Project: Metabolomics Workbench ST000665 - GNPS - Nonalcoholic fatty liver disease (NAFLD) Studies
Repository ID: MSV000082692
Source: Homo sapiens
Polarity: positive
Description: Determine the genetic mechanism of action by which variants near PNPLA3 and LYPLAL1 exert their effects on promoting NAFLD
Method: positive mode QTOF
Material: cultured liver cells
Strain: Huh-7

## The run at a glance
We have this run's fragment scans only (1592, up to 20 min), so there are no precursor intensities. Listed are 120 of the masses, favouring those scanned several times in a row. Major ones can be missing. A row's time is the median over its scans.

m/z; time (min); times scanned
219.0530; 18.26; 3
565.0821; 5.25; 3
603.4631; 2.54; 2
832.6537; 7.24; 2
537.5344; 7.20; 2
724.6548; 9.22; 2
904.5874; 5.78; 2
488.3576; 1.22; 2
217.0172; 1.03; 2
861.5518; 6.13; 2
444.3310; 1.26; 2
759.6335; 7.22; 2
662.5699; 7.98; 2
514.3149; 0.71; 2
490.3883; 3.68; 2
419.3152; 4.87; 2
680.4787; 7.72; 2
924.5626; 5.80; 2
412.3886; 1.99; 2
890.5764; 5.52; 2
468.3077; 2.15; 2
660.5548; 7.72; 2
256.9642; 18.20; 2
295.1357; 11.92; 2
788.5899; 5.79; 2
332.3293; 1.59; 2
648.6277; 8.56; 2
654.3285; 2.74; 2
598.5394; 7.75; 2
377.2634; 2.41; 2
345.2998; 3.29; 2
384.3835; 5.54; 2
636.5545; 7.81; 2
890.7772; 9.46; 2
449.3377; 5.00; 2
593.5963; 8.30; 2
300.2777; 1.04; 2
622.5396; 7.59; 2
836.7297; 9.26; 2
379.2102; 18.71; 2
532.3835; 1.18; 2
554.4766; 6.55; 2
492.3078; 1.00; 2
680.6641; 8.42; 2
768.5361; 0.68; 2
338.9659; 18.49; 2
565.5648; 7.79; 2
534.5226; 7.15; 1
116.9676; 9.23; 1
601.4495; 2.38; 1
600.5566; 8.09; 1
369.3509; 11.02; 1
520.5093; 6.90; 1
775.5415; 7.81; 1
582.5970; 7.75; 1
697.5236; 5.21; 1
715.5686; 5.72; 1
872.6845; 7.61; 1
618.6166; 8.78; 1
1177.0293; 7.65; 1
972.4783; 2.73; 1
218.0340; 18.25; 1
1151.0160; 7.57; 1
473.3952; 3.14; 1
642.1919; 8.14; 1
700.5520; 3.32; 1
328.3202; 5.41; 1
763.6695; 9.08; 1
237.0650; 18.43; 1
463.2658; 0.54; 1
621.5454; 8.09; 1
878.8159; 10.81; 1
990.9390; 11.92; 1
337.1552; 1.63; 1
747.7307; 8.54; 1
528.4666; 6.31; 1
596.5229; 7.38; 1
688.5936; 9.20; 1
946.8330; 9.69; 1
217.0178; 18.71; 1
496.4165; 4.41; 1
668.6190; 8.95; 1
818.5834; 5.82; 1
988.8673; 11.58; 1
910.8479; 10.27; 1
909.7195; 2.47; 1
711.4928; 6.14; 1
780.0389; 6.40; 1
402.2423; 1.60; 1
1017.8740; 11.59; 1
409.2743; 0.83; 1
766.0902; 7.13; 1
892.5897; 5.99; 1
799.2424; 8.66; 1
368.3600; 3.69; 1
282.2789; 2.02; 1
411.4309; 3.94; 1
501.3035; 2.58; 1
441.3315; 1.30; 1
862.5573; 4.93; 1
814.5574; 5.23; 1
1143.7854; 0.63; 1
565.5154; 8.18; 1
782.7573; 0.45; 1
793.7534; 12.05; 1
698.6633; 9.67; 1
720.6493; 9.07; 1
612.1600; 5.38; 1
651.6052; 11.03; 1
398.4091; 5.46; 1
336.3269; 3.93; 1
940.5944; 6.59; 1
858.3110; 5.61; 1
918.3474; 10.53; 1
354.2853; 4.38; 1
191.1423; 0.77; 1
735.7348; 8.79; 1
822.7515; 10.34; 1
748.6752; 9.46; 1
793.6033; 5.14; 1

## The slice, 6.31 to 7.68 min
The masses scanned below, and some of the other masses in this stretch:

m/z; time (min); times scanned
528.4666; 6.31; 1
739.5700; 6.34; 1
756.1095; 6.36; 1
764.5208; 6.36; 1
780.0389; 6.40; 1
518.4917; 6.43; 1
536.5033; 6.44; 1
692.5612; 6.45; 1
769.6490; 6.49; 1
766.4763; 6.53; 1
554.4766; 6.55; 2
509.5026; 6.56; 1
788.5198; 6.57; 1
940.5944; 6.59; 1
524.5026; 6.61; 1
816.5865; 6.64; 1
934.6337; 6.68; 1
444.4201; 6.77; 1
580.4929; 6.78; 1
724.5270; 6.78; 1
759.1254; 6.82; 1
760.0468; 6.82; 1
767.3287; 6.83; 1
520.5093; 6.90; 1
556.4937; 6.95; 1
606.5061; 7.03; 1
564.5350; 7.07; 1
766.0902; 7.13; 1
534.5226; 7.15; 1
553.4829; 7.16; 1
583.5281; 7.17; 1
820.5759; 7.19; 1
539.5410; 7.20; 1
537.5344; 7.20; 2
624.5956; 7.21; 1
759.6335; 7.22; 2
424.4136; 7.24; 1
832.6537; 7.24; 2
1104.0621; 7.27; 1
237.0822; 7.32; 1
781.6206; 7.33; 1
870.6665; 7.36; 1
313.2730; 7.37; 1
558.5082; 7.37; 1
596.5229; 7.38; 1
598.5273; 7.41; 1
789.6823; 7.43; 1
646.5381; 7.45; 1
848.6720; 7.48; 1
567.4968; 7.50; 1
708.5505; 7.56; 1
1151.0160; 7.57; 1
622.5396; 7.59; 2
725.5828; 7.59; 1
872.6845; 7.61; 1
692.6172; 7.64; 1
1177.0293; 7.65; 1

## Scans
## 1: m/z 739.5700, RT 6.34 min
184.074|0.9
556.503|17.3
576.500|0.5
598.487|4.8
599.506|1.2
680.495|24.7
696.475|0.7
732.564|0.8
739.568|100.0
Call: C40H81N2NaO6P+; most likely C40H81N2O6P as [M+Na]+. No structure assigned. Confidence 0.88. Class: Sphingolipids.
Peaks:
  739.568: precursor
  680.495: C37H72NNaO6P+ (C3H9N lost)

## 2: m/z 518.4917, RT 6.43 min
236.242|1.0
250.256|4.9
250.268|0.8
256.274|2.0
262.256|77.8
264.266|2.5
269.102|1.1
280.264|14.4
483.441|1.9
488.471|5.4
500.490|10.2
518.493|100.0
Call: Composition C34H64NO2+; not identified further. This scan alone may not settle the call.

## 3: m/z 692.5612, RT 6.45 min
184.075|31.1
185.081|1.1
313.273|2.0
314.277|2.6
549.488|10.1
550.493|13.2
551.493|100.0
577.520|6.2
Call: Tentative formulas, best first: C38H79NO7P+ 0.17; C45H74NO4+ 0.15.

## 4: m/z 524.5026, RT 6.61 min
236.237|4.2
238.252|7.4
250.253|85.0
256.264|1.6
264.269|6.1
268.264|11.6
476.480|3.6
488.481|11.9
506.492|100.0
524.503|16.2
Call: A weak lead: Cer 33:1;O2, C33H65NO3, [M+H]+. Confidence 0.52.
Peaks:
  524.503: precursor
  506.492: C33H64NO2+ (H2O lost)
  488.481: C33H62NO+ (2 H2O lost)
  268.264: C17H34NO+
  264.269: C18H34N+
  250.253: C17H32N+
  238.252: C16H32N+
  236.237: C16H30N+

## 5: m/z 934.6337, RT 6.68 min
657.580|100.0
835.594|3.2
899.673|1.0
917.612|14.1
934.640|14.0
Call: A weak lead: PI 40:3, C49H89O13P, [M+NH4]+. Confidence 0.68.
Peaks:
  934.640: precursor
  917.612: C49H90O13P+ (NH3 lost)
  657.580: C43H77O4+

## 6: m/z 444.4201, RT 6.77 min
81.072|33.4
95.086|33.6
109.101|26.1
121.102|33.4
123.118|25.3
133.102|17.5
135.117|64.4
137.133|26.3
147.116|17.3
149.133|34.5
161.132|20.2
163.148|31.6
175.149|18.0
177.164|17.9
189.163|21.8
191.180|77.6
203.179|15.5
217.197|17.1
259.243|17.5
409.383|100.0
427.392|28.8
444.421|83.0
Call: C30H54NO+; most likely C30H50O as [M+NH4]+. No structure assigned. Confidence 0.87.
Peaks:
  444.421: precursor
  427.392: C30H51O+ (NH3 lost)
  409.383: C30H49+ (H2O + NH3 lost)
  259.243: C19H31+
  203.179: C15H23+
  191.180: C14H23+
  189.163: C14H21+
  177.164: C13H21+
  175.149: C13H19+
  163.148: C12H19+
  161.132: C12H17+
  149.133: C11H17+
  147.116: C11H15+
  137.133: C10H17+
  135.117: C10H15+
  133.102: C10H13+
  121.102: C9H13+
  109.101: C8H13+
  95.086: C7H11+

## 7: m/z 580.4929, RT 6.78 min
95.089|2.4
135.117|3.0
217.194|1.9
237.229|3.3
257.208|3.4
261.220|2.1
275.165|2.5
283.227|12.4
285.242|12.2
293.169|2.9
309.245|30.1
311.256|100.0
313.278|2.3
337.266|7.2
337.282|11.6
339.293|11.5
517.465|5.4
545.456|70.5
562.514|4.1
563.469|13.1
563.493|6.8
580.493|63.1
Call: Composition C35H66NO5+; not identified further. Confidence 1.00. Class: Glycerolipids.
Peaks:
  580.493: precursor
  563.469: C35H63O5+ (NH3 lost)
  545.456: C35H61O4+ (H2O + NH3 lost)
  309.245: C22H31N+•
  285.242: C17H33O3+
  283.227: C17H31O3+

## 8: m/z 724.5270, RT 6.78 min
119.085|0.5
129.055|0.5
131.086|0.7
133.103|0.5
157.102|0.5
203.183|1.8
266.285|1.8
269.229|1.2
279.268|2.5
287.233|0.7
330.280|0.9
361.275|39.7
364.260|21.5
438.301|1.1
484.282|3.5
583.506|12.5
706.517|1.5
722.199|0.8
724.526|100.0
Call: A weak lead: PE O-36:5, C41H74NO7P, [M+H]+. Confidence 0.59.
Peaks:
  724.526: precursor
  583.506: C39H67O3+
  484.282: C25H43NO6P+
  364.260: C18H39NO4P+
  361.275: C23H37O3+
  279.268: C19H35O+
  266.285: C18H36N+

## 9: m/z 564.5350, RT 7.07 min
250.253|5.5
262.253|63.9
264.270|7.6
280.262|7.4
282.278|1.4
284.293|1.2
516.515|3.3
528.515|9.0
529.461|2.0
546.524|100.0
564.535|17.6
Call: A weak lead: Cer 36:2;O2, C36H69NO3, [M+H]+. Confidence 0.58.
Peaks:
  564.535: precursor
  546.524: C36H68NO2+ (H2O lost)
  528.515: C36H66NO+ (2 H2O lost)
  280.262: C18H34NO+
  264.270: C18H34N+
  262.253: C18H32N+
  250.253: C17H32N+

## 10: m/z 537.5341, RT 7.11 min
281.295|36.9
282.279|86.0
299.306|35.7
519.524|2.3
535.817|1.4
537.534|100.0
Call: Likely N-[2-(hexadecanoylamino)ethyl]hexadecanamide, CCCCCCCCCCCCCCCC(=O)NCCNC(=O)CCCCCCCCCCCCCCC or a close isomer (C34H68N2O2, [M+H]+). Confidence 0.73. Class: Fatty Acyls.
Peaks:
  537.534: precursor
  299.306: C18H39N2O+
  282.279: C18H36NO+
  281.295: C18H37N2+

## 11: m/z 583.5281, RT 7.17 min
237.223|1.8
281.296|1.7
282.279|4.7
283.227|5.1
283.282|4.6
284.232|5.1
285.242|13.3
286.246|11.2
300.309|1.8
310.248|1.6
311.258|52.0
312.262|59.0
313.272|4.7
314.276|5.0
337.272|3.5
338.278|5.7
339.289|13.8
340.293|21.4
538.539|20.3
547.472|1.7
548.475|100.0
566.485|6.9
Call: Tentative composition C36H71O5+. The call may need more than this one scan.

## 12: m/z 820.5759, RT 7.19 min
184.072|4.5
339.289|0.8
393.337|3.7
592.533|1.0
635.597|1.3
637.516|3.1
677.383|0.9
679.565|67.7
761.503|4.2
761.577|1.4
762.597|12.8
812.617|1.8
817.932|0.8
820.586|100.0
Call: Tentative composition C47H83NO8P+.

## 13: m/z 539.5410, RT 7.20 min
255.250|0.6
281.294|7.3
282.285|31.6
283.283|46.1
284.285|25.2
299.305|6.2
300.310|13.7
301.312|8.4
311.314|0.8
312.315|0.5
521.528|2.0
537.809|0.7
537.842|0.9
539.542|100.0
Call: Tentative composition C34H69N2O2+. What was isolated is the M+2 isotope of that ion.

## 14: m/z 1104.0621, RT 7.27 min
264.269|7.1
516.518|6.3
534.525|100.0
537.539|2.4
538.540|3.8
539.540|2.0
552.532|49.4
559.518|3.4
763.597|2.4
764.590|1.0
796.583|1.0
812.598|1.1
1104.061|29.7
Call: Tentative composition C70H139N2O6+. Some main peaks are unassigned, so the spectrum may be mixed.

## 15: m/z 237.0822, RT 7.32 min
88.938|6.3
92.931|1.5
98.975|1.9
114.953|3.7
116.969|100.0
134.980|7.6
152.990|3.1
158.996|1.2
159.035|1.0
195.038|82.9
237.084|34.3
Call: Likely inorganic or metal-containing ion. Confidence 0.93.

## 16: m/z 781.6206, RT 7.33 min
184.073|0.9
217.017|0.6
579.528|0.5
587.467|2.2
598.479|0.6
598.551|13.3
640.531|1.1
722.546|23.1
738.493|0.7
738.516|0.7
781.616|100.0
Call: C43H87N2NaO6P+; most likely C43H87N2O6P as [M+Na]+. No structure assigned. Confidence 0.94.
Peaks:
  781.616: precursor
  722.546: C40H78NNaO6P+ (C3H9N lost)

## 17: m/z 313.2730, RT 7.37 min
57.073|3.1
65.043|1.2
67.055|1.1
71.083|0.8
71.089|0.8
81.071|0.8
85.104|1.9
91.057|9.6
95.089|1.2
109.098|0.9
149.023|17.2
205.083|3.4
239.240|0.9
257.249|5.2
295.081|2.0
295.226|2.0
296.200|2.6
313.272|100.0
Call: Tentative composition C19H37O3+. May be an in-source fragment.

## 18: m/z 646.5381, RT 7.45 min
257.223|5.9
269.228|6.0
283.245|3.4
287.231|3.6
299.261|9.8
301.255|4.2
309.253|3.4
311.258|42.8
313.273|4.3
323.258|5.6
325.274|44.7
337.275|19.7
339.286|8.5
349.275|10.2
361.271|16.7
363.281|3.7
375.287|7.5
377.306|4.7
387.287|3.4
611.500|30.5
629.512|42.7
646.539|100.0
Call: Tentative composition C40H72NO5+. Confidence 0.82. Class: Glycerolipids.
Peaks:
  646.539: precursor
  629.512: C40H69O5+ (NH3 lost)
  611.500: C40H67O4+ (H2O + NH3 lost)
  377.306: C24H41O3+
  349.275: C22H37O3+
  337.275: C21H37O3+
  325.274: C20H37O3+
  323.258: C20H35O3+
  313.273: C19H37O3+
  311.258: C19H35O3+
  299.261: C21H33N+•
  269.228: C20H29+

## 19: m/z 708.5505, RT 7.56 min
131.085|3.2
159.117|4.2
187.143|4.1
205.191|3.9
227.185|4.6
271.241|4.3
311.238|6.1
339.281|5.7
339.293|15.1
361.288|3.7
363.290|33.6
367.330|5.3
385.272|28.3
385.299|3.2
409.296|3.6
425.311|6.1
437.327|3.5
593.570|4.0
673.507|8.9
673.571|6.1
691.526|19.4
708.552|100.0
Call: Tentative composition C45H74NO5+. Confidence 0.74. Class: Glycerolipids.
Peaks:
  708.552: precursor
  691.526: C45H71O5+ (NH3 lost)
  593.570: C42H73O+
  437.327: C26H45O5+
  425.311: C24H43NO5+•
  409.296: C24H41O5+
  385.272: C25H37O3+
  363.290: C23H39O3+
  361.288: C27H37+
  339.293: C24H37N+•
  311.238: C22H31O+
  271.241: C20H31+
  159.117: C12H15+
  131.085: C10H11+

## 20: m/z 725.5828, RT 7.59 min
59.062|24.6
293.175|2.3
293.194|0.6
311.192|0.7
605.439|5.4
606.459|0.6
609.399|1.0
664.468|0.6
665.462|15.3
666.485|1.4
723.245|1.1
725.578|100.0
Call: Tentative composition C45H77N2O5+. Another ion of the same compound would help confirm this.

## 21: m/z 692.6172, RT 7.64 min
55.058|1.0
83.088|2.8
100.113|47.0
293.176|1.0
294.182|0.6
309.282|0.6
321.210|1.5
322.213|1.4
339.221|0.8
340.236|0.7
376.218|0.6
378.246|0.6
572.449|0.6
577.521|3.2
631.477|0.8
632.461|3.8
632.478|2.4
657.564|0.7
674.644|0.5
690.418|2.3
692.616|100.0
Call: C43H82NO5+; most likely C43H81NO5 as [M+H]+. No structure assigned. Confidence 0.81.
Peaks:
  692.616: precursor
  577.521: C37H69O4+
  100.113: C6H14N+

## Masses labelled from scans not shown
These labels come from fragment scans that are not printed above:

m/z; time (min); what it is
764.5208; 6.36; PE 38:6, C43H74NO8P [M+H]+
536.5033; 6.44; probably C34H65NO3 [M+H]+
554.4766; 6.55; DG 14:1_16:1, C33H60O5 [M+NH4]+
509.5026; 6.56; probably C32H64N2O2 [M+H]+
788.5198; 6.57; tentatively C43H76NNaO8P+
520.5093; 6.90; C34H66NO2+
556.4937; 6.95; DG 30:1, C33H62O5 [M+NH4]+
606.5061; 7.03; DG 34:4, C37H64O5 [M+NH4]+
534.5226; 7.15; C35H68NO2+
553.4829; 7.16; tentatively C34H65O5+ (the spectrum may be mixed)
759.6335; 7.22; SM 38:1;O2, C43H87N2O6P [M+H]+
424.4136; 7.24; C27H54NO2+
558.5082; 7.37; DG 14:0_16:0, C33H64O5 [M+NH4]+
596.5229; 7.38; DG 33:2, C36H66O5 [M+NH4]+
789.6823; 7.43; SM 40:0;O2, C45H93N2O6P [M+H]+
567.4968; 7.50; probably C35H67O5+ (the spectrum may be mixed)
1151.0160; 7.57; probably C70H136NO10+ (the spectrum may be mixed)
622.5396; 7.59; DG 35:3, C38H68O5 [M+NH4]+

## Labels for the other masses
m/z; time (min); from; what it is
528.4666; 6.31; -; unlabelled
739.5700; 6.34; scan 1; probably C40H81N2O6P [M+Na]+
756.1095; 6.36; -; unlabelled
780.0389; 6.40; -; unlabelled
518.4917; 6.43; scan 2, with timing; probably [M+H-H2O]+ of the molecule that gives 536.5033 (C34H65NO3)
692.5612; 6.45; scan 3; unlabelled
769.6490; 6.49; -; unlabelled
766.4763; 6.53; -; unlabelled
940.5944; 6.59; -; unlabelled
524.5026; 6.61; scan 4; tentatively Cer 33:1;O2, C33H65NO3 [M+H]+
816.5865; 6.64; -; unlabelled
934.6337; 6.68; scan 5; tentatively PI 40:3, C49H89O13P [M+NH4]+
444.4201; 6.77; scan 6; probably C30H50O [M+NH4]+
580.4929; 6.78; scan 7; C35H66NO5+
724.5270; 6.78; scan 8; tentatively PE O-36:5, C41H74NO7P [M+H]+
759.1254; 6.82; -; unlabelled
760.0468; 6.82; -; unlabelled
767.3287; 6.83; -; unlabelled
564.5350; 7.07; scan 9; tentatively Cer 36:2;O2, C36H69NO3 [M+H]+
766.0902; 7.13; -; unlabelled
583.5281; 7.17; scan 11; tentatively C36H71O5+
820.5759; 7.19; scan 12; tentatively C47H83NO8P+
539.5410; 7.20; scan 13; perhaps an isotope peak of C34H69N2O2+
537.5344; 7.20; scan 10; likely N-[2-(hexadecanoylamino)ethyl]hexadecanamide or an isomer, C34H68N2O2 [M+H]+, usually a lab contaminant
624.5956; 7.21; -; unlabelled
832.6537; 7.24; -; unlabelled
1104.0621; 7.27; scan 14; tentatively C70H139N2O6+ (the spectrum may be mixed)
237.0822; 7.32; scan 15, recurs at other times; probably an inorganic or metal-containing ion (perhaps background, or a peak's tail)
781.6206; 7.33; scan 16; probably C43H87N2O6P [M+Na]+
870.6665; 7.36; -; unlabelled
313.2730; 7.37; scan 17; tentatively C19H37O3+
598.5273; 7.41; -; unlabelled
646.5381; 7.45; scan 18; tentatively C40H72NO5+
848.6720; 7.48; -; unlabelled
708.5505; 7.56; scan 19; tentatively C45H74NO5+
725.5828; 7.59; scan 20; tentatively C45H77N2O5+
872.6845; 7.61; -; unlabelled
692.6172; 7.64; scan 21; probably C43H81NO5 [M+H]+
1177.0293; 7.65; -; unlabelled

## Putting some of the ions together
- At 6.44 min, 2 masses probably come from one molecule, C34H65NO3: 536.5033 [M+H]+ and 518.4917 [M+H-H2O]+.